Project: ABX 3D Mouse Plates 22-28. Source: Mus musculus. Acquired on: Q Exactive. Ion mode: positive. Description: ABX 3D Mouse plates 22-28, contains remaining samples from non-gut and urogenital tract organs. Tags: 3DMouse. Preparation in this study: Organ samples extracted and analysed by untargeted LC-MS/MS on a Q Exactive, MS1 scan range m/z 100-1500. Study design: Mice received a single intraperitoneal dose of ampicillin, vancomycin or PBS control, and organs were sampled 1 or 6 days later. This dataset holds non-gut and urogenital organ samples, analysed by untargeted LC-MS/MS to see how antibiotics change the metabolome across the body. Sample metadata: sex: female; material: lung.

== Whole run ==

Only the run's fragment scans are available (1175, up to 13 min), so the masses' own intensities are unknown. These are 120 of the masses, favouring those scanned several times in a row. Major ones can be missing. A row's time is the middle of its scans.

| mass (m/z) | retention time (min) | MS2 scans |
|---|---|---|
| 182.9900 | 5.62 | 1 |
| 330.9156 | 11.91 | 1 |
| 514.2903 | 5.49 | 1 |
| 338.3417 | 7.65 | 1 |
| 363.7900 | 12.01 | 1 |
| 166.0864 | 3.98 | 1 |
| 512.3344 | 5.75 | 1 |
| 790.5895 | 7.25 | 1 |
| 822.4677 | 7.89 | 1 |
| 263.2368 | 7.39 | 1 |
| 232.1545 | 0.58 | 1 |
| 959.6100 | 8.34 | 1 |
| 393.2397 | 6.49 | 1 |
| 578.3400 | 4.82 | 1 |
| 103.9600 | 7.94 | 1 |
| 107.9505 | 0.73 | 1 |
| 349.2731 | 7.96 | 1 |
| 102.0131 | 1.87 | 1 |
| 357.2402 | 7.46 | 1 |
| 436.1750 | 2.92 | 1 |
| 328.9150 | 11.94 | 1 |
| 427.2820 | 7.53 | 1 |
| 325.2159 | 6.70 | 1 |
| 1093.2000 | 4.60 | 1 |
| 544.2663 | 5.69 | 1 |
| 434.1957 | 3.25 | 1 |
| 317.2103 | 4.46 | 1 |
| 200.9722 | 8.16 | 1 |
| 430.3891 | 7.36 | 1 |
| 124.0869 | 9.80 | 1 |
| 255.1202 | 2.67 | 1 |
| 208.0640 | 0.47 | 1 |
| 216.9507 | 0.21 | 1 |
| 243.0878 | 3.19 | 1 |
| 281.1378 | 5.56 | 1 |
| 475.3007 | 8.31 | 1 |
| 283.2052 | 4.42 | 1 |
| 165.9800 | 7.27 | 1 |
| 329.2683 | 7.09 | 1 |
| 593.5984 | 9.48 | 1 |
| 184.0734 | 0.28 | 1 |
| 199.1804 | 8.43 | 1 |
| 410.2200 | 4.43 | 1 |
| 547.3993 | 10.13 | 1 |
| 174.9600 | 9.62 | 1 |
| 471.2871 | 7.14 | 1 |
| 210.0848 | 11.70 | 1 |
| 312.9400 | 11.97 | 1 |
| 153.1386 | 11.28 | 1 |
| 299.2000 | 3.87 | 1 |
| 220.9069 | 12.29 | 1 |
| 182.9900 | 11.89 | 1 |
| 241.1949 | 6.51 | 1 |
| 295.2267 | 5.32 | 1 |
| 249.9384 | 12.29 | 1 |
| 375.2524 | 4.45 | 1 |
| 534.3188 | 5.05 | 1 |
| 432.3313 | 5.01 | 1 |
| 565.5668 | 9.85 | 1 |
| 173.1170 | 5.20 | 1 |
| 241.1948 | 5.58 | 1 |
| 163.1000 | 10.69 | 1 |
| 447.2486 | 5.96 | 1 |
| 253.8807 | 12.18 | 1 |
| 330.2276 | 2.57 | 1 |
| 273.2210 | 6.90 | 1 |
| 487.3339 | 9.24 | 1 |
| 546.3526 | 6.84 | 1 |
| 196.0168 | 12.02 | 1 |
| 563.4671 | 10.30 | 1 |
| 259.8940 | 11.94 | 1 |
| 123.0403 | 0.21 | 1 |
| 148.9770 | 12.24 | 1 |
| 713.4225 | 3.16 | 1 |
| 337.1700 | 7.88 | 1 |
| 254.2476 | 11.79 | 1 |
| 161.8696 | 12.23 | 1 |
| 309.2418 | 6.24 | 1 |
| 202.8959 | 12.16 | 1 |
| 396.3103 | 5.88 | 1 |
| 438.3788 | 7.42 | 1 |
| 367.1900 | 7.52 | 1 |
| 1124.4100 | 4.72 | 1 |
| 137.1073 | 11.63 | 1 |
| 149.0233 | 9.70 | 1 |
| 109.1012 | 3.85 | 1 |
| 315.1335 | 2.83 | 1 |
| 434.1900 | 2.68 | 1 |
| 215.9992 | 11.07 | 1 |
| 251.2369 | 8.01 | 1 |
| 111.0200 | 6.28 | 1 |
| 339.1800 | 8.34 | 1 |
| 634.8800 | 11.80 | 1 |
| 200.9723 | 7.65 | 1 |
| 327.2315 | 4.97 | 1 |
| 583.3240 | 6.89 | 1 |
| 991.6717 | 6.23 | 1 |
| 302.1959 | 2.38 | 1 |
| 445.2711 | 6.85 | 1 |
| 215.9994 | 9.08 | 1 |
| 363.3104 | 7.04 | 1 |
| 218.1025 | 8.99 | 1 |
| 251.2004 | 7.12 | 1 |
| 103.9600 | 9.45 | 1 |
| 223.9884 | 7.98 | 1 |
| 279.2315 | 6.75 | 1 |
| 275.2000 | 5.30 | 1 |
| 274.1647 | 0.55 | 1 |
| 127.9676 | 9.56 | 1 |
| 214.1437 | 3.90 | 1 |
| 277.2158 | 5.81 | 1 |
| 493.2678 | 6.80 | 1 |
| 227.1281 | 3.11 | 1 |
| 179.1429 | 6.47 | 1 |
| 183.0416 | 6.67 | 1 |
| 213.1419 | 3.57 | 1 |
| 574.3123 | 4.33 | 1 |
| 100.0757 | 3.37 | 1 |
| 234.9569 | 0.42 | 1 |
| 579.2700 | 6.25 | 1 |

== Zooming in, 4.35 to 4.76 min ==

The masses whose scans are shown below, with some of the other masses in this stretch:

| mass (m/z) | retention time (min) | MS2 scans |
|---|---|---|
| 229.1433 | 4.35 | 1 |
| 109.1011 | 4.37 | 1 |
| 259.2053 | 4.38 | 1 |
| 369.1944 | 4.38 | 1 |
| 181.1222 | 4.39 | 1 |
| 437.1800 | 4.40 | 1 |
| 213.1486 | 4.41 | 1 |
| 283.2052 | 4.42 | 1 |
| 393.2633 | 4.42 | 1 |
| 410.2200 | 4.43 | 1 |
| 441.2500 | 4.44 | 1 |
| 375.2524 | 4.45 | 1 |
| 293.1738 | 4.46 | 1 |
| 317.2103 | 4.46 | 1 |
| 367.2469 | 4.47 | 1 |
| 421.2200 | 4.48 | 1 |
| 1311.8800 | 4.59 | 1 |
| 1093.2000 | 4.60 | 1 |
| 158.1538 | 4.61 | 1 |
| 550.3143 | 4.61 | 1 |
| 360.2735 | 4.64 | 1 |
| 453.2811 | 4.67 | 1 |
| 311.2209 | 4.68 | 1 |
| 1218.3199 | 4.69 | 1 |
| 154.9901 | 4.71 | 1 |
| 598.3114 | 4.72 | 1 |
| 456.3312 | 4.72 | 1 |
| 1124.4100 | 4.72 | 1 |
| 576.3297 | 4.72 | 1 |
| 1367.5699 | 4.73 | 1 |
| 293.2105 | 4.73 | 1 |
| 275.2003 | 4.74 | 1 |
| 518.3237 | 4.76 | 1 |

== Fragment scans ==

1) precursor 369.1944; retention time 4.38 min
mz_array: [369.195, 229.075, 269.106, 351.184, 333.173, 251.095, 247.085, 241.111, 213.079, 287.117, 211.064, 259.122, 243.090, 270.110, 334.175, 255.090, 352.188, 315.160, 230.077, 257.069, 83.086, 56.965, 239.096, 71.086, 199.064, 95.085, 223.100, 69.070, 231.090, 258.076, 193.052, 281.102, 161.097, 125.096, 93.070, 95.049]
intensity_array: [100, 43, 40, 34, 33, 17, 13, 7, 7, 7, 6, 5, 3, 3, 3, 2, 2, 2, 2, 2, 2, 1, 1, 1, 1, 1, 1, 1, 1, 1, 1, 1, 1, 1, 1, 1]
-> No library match. Candidate ion formulas, none certain: C16H33O7S+ 0.17. Losses from the precursor: H2O to 351.184, 2 H2O to 333.173.

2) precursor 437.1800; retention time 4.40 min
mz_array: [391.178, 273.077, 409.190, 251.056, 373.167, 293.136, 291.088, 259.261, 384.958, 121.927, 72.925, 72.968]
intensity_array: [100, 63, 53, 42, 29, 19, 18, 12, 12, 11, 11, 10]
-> Tentative composition C20H30NaO9+. A better scan would help confirm this.

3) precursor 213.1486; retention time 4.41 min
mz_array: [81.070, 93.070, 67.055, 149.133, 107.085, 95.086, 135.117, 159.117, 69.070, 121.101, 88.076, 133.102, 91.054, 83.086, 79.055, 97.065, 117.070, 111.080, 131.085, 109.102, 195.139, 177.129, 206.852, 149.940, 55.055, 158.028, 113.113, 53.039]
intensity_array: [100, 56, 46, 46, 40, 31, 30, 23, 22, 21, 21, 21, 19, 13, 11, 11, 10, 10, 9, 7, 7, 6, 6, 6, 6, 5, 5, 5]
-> Composition C12H21O3+; not identified further.
Annotated peaks:
- 195.139: C12H19O2+ (loss of H2O)
- 159.117: C12H15+ (loss of 3 H2O)
- 149.133: C11H17+ (loss of CH2O2 + H2O)
- 135.117: C10H15+ (loss of C2H6O3)
- 133.102: C10H13+
- 131.085: C10H11+
- 121.101: C9H13+ (loss of C3H8O3)
- 117.070: C9H9+
- 111.080: C7H11O+ (loss of C5H10O2)
- 109.102: C8H13+ (loss of C4H8O3)
- 107.085: C8H11+ (loss of C4H10O3)
- 97.065: C6H9O+ (loss of C6H12O2)
- 95.086: C7H11+ (loss of C5H10O3)
- 93.070: C7H9+ (loss of C5H12O3)
- 91.054: C7H7+
- 83.086: C6H11+ (loss of C6H10O3)
- 81.070: C6H9+ (loss of C6H12O3)
- 79.055: C6H7+ (loss of C6H14O3)
- 69.070: C5H9+ (loss of C7H12O3)
- 67.055: C5H7+ (loss of C7H14O3)
- 55.055: C4H7+ (loss of C8H14O3)
- 53.039: C4H5+ (loss of C8H16O3)

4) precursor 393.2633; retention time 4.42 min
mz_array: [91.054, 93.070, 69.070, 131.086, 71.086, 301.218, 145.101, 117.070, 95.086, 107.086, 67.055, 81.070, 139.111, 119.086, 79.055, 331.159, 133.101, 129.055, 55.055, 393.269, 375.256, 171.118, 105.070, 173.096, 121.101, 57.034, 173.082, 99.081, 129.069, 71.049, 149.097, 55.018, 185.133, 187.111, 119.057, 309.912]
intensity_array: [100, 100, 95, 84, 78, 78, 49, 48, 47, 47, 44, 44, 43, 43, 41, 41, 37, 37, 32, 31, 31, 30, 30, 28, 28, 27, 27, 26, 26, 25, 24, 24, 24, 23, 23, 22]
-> Composition C23H37O5+; not identified further.
Annotated peaks:
- 185.133: C14H17+
- 173.096: C12H13O+
- 173.082: C8H13O4+
- 149.097: C10H13O+
- 145.101: C11H13+
- 139.111: C9H15O+
- 133.101: C10H13+
- 131.086: C10H11+
- 129.069: C10H9+
- 129.055: C6H9O3+
- 121.101: C9H13+
- 119.086: C9H11+
- 117.070: C9H9+
- 107.086: C8H11+
- 105.070: C8H9+
- 99.081: C6H11O+
- 95.086: C7H11+
- 93.070: C7H9+
- 91.054: C7H7+
- 81.070: C6H9+
- 79.055: C6H7+
- 71.086: C5H11+
- 71.049: C4H7O+
- 69.070: C5H9+
- 67.055: C5H7+
- 57.034: C3H5O+
- 55.055: C4H7+
- 55.018: C3H3O+

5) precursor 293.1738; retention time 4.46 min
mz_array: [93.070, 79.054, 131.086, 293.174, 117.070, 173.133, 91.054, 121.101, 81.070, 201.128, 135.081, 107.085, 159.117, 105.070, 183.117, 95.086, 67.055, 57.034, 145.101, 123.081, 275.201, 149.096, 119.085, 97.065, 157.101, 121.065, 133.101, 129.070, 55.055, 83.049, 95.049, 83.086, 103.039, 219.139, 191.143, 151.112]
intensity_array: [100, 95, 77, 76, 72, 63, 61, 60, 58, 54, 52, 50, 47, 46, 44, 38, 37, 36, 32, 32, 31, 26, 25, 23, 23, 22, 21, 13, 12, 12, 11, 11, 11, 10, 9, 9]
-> Composition C17H25O4+; not identified further.
Annotated peaks:
- 293.174: C17H25O4+ precursor
- 219.139: C14H19O2+ (loss of C3H6O2)
- 201.128: C14H17O+ (loss of C3H8O3)
- 191.143: C13H19O+ (loss of C4H6O3)
- 183.117: C14H15+
- 173.133: C13H17+ (loss of C4H8O4)
- 159.117: C12H15+ (loss of C5H10O4)
- 157.101: C12H13+ (loss of C5H12O4)
- 151.112: C10H15O+ (loss of C7H10O3)
- 149.096: C10H13O+ (loss of C7H12O3)
- 145.101: C11H13+ (loss of C6H12O4)
- 135.081: C9H11O+ (loss of C8H14O3)
- 133.101: C10H13+ (loss of C7H12O4)
- 131.086: C10H11+ (loss of C7H14O4)
- 129.070: C10H9+ (loss of C7H16O4)
- 123.081: C8H11O+ (loss of C9H14O3)
- 121.101: C9H13+ (loss of C8H12O4)
- 121.065: C8H9O+ (loss of C9H16O3)
- 119.085: C9H11+ (loss of C8H14O4)
- 117.070: C9H9+ (loss of C8H16O4)
- 107.085: C8H11+ (loss of C9H14O4)
- 105.070: C8H9+ (loss of C9H16O4)
- 103.039: C4H7O3+ (loss of C13H18O)
- 97.065: C6H9O+ (loss of C11H16O3)
- 95.086: C7H11+ (loss of C10H14O4)
- 95.049: C6H7O+ (loss of C11H18O3)
- 93.070: C7H9+
- 91.054: C7H7+
- 83.086: C6H11+
- 83.049: C5H7O+
- 81.070: C6H9+
- 79.054: C6H7+
- 67.055: C5H7+
- 57.034: C3H5O+
- 55.055: C4H7+

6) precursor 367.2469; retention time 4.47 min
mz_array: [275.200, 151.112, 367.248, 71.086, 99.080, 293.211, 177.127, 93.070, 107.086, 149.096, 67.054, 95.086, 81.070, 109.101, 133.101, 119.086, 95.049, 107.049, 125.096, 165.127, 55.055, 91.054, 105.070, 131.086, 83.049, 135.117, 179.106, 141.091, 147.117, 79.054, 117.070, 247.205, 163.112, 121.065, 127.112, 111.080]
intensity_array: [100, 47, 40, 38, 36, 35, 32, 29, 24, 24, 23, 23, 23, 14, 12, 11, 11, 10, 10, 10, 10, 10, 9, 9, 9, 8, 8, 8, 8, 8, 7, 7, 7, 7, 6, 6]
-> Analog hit: FA 18:2;O3 | [M+H-H2O]+ | delta +56.0262 | +C3H4O. 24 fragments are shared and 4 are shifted. That gives C21H35O5+. The link is tentative.
Annotated peaks:
- 367.248: C21H35O5+ precursor
- 293.211: C18H29O3+ (loss of C3H6O2)
- 275.200: C18H27O2+ (loss of C3H8O3)
- 179.106: C11H15O2+ (loss of C10H20O3)
- 177.127: C12H17O+ (loss of C9H18O4)
- 165.127: C11H17O+
- 163.112: C11H15O+
- 151.112: C10H15O+
- 149.096: C10H13O+
- 147.117: C11H15+
- 135.117: C10H15+
- 133.101: C10H13+
- 131.086: C10H11+
- 125.096: C8H13O+
- 119.086: C9H11+
- 117.070: C9H9+
- 111.080: C7H11O+
- 109.101: C8H13+
- 107.086: C8H11+
- 105.070: C8H9+
- 95.086: C7H11+
- 95.049: C6H7O+
- 93.070: C7H9+
- 91.054: C7H7+
- 83.049: C5H7O+
- 81.070: C6H9+
- 79.054: C6H7+
- 67.054: C5H7+
- 55.055: C4H7+

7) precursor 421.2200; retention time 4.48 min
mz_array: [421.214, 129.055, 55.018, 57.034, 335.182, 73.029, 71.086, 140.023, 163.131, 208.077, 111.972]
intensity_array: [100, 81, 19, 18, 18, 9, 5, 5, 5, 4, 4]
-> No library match. No confident formula. Low-mass fragments fit 129.055 C6H9O3+, 73.029 C3H5O2+, 71.086 C5H11+, 57.034 C3H5O+, 55.018 C3H3O+.

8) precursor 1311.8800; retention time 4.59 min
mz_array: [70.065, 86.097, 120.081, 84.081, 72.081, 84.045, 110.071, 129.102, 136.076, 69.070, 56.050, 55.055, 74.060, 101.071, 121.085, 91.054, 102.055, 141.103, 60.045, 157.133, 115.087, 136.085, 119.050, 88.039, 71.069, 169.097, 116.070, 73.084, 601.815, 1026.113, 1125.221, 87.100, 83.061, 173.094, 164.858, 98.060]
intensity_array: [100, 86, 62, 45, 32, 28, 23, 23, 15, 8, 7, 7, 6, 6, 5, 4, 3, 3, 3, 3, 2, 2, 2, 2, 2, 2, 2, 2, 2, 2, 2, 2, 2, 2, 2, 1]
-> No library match. No confident formula. Low-mass fragments fit 136.076 C8H10NO+, 129.102 C6H13N2O+, 120.081 C8H10N+, 110.071 C5H8N3+, 101.071 C4H9N2O+, 86.097 C5H12N+, 84.081 C5H10N+, 84.045 C4H6NO+, 74.060 C3H8NO+, 72.081 C4H10N+, 70.065 C4H8N+, 69.070 C5H9+, 56.050 C3H6N+, 55.055 C4H7+.

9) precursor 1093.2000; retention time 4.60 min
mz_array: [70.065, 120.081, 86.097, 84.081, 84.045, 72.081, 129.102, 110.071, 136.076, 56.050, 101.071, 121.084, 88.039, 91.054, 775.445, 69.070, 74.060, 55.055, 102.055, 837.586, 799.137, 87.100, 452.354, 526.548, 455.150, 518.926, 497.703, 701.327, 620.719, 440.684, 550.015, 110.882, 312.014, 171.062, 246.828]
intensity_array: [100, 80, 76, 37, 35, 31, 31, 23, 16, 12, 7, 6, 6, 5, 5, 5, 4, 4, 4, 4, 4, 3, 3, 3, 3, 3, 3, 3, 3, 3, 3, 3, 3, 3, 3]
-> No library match. No confident formula. Low-mass fragments fit 136.076 C8H10NO+, 129.102 C6H13N2O+, 120.081 C8H10N+, 110.071 C5H8N3+, 101.071 C4H9N2O+, 91.054 C7H7+, 88.039 C3H6NO2+, 86.097 C5H12N+, 84.081 C5H10N+, 84.045 C4H6NO+, 72.081 C4H10N+, 70.065 C4H8N+, 56.050 C3H6N+.

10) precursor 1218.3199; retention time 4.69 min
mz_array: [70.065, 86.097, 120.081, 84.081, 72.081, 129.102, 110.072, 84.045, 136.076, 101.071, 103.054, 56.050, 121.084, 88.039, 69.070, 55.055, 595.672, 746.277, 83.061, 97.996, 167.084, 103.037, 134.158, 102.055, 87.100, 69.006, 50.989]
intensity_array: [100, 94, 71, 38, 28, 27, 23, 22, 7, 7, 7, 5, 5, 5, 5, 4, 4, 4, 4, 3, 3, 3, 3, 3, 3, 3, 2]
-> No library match. No confident formula. Low-mass fragments fit 136.076 C8H10NO+, 129.102 C6H13N2O+, 120.081 C8H10N+, 110.072 C5H8N3+, 103.054 C8H7+, 101.071 C4H9N2O+, 86.097 C5H12N+, 84.081 C5H10N+, 84.045 C4H6NO+, 72.081 C4H10N+, 70.065 C4H8N+, 56.050 C3H6N+.

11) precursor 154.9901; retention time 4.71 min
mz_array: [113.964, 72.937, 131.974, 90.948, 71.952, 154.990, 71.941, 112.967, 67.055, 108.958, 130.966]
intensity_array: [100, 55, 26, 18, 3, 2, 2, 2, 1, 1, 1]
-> Likely inorganic or metal-containing ion.

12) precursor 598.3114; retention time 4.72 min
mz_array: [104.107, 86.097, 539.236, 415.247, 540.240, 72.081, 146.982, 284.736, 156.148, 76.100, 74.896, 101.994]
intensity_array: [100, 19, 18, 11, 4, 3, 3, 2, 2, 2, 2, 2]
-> Tentative composition C28H50NNaO9P+. Class: Glycerophospholipids.
Annotated peaks:
- 539.236: C25H41NaO9P+ (loss of C3H9N)
- 104.107: C5H14NO+
- 86.097: C5H12N+

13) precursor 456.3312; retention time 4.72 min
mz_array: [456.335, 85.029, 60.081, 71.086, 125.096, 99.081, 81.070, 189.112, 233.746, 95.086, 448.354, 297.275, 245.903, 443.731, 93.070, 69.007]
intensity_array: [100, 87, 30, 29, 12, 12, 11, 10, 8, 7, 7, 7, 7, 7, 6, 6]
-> [M+H]+ of CAR 18:2;O2, C25H45NO6 (rule-based lipid annotation).
Annotated peaks:
- 456.335: C25H46NO6+ precursor
- 189.112: C9H17O4+
- 125.096: C8H13O+
- 99.081: C6H11O+
- 95.086: C7H11+
- 93.070: C7H9+
- 85.029: C4H5O2+
- 81.070: C6H9+
- 71.086: C5H11+
- 60.081: C3H10N+

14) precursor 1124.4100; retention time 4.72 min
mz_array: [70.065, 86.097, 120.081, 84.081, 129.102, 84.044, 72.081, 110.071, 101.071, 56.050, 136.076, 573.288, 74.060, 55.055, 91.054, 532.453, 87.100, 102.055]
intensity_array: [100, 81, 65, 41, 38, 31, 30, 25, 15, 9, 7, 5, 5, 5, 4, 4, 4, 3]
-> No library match. No confident formula. Low-mass fragments fit 136.076 C8H10NO+, 129.102 C6H13N2O+, 120.081 C8H10N+, 110.071 C5H8N3+, 101.071 C4H9N2O+, 86.097 C5H12N+, 84.081 C5H10N+, 84.044 C4H6NO+, 72.081 C4H10N+, 70.065 C4H8N+, 56.050 C3H6N+.

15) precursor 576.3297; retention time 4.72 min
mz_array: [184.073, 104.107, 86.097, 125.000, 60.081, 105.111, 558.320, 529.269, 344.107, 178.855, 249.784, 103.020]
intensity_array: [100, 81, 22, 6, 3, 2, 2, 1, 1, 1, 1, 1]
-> C28H51NO9P+; most likely C28H50NO9P as [M+H]+. No structure assigned. Class: Glycerophospholipids.
Annotated peaks:
- 184.073: C5H15NO4P+
- 125.000: C2H6O4P+
- 104.107: C5H14NO+
- 86.097: C5H12N+

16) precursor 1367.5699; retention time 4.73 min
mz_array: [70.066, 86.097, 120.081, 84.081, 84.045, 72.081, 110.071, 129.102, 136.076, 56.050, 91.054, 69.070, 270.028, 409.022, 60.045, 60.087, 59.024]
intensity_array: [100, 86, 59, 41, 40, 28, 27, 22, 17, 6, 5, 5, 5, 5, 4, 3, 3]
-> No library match. No confident formula. Low-mass fragments fit 136.076 C8H10NO+, 129.102 C6H13N2O+, 120.081 C8H10N+, 110.071 C5H8N3+, 91.054 C7H7+, 86.097 C5H12N+, 84.081 C5H10N+, 84.045 C4H6NO+, 72.081 C4H10N+, 70.066 C4H8N+, 56.050 C3H6N+.

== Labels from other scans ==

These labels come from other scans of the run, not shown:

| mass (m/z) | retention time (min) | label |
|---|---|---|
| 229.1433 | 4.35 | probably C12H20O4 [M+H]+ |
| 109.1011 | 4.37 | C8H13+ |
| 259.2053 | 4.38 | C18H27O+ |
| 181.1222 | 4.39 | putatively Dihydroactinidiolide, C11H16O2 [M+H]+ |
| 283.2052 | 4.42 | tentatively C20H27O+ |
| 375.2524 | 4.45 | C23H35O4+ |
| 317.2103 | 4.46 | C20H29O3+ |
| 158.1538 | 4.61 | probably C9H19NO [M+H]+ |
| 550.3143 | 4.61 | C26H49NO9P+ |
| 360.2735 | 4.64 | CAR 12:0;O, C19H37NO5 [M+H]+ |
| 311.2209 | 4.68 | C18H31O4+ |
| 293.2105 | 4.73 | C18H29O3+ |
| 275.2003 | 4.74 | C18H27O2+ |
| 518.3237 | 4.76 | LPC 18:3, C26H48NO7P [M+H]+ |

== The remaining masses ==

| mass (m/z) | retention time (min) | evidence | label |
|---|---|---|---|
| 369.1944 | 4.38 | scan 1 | unknown |
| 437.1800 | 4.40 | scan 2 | tentatively C20H30NaO9+ |
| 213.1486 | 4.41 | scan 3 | C12H21O3+ |
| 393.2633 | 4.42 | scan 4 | C23H37O5+ |
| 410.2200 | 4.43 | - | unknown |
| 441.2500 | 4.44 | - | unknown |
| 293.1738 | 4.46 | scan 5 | C17H25O4+ |
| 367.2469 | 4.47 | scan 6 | C21H35O5+ |
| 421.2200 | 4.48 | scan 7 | unknown |
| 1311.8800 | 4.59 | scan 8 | unknown |
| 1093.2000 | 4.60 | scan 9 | unknown |
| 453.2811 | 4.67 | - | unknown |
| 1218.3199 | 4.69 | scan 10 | unknown |
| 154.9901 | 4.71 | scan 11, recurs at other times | probably an inorganic or metal-containing ion (perhaps background, or a peak's tail) |
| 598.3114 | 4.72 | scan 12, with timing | probably [M+Na]+ of the molecule that gives 576.3297 (C28H50NO9P) |
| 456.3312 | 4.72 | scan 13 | CAR 18:2;O2, C25H45NO6 [M+H]+ |
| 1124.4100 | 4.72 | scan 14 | unknown |
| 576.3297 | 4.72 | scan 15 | probably C28H50NO9P [M+H]+ |
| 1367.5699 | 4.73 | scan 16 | unknown |

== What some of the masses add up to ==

- At 4.72 min, 2 masses probably come from one molecule, C28H50NO9P: 576.3297 [M+H]+ and 598.3114 [M+Na]+.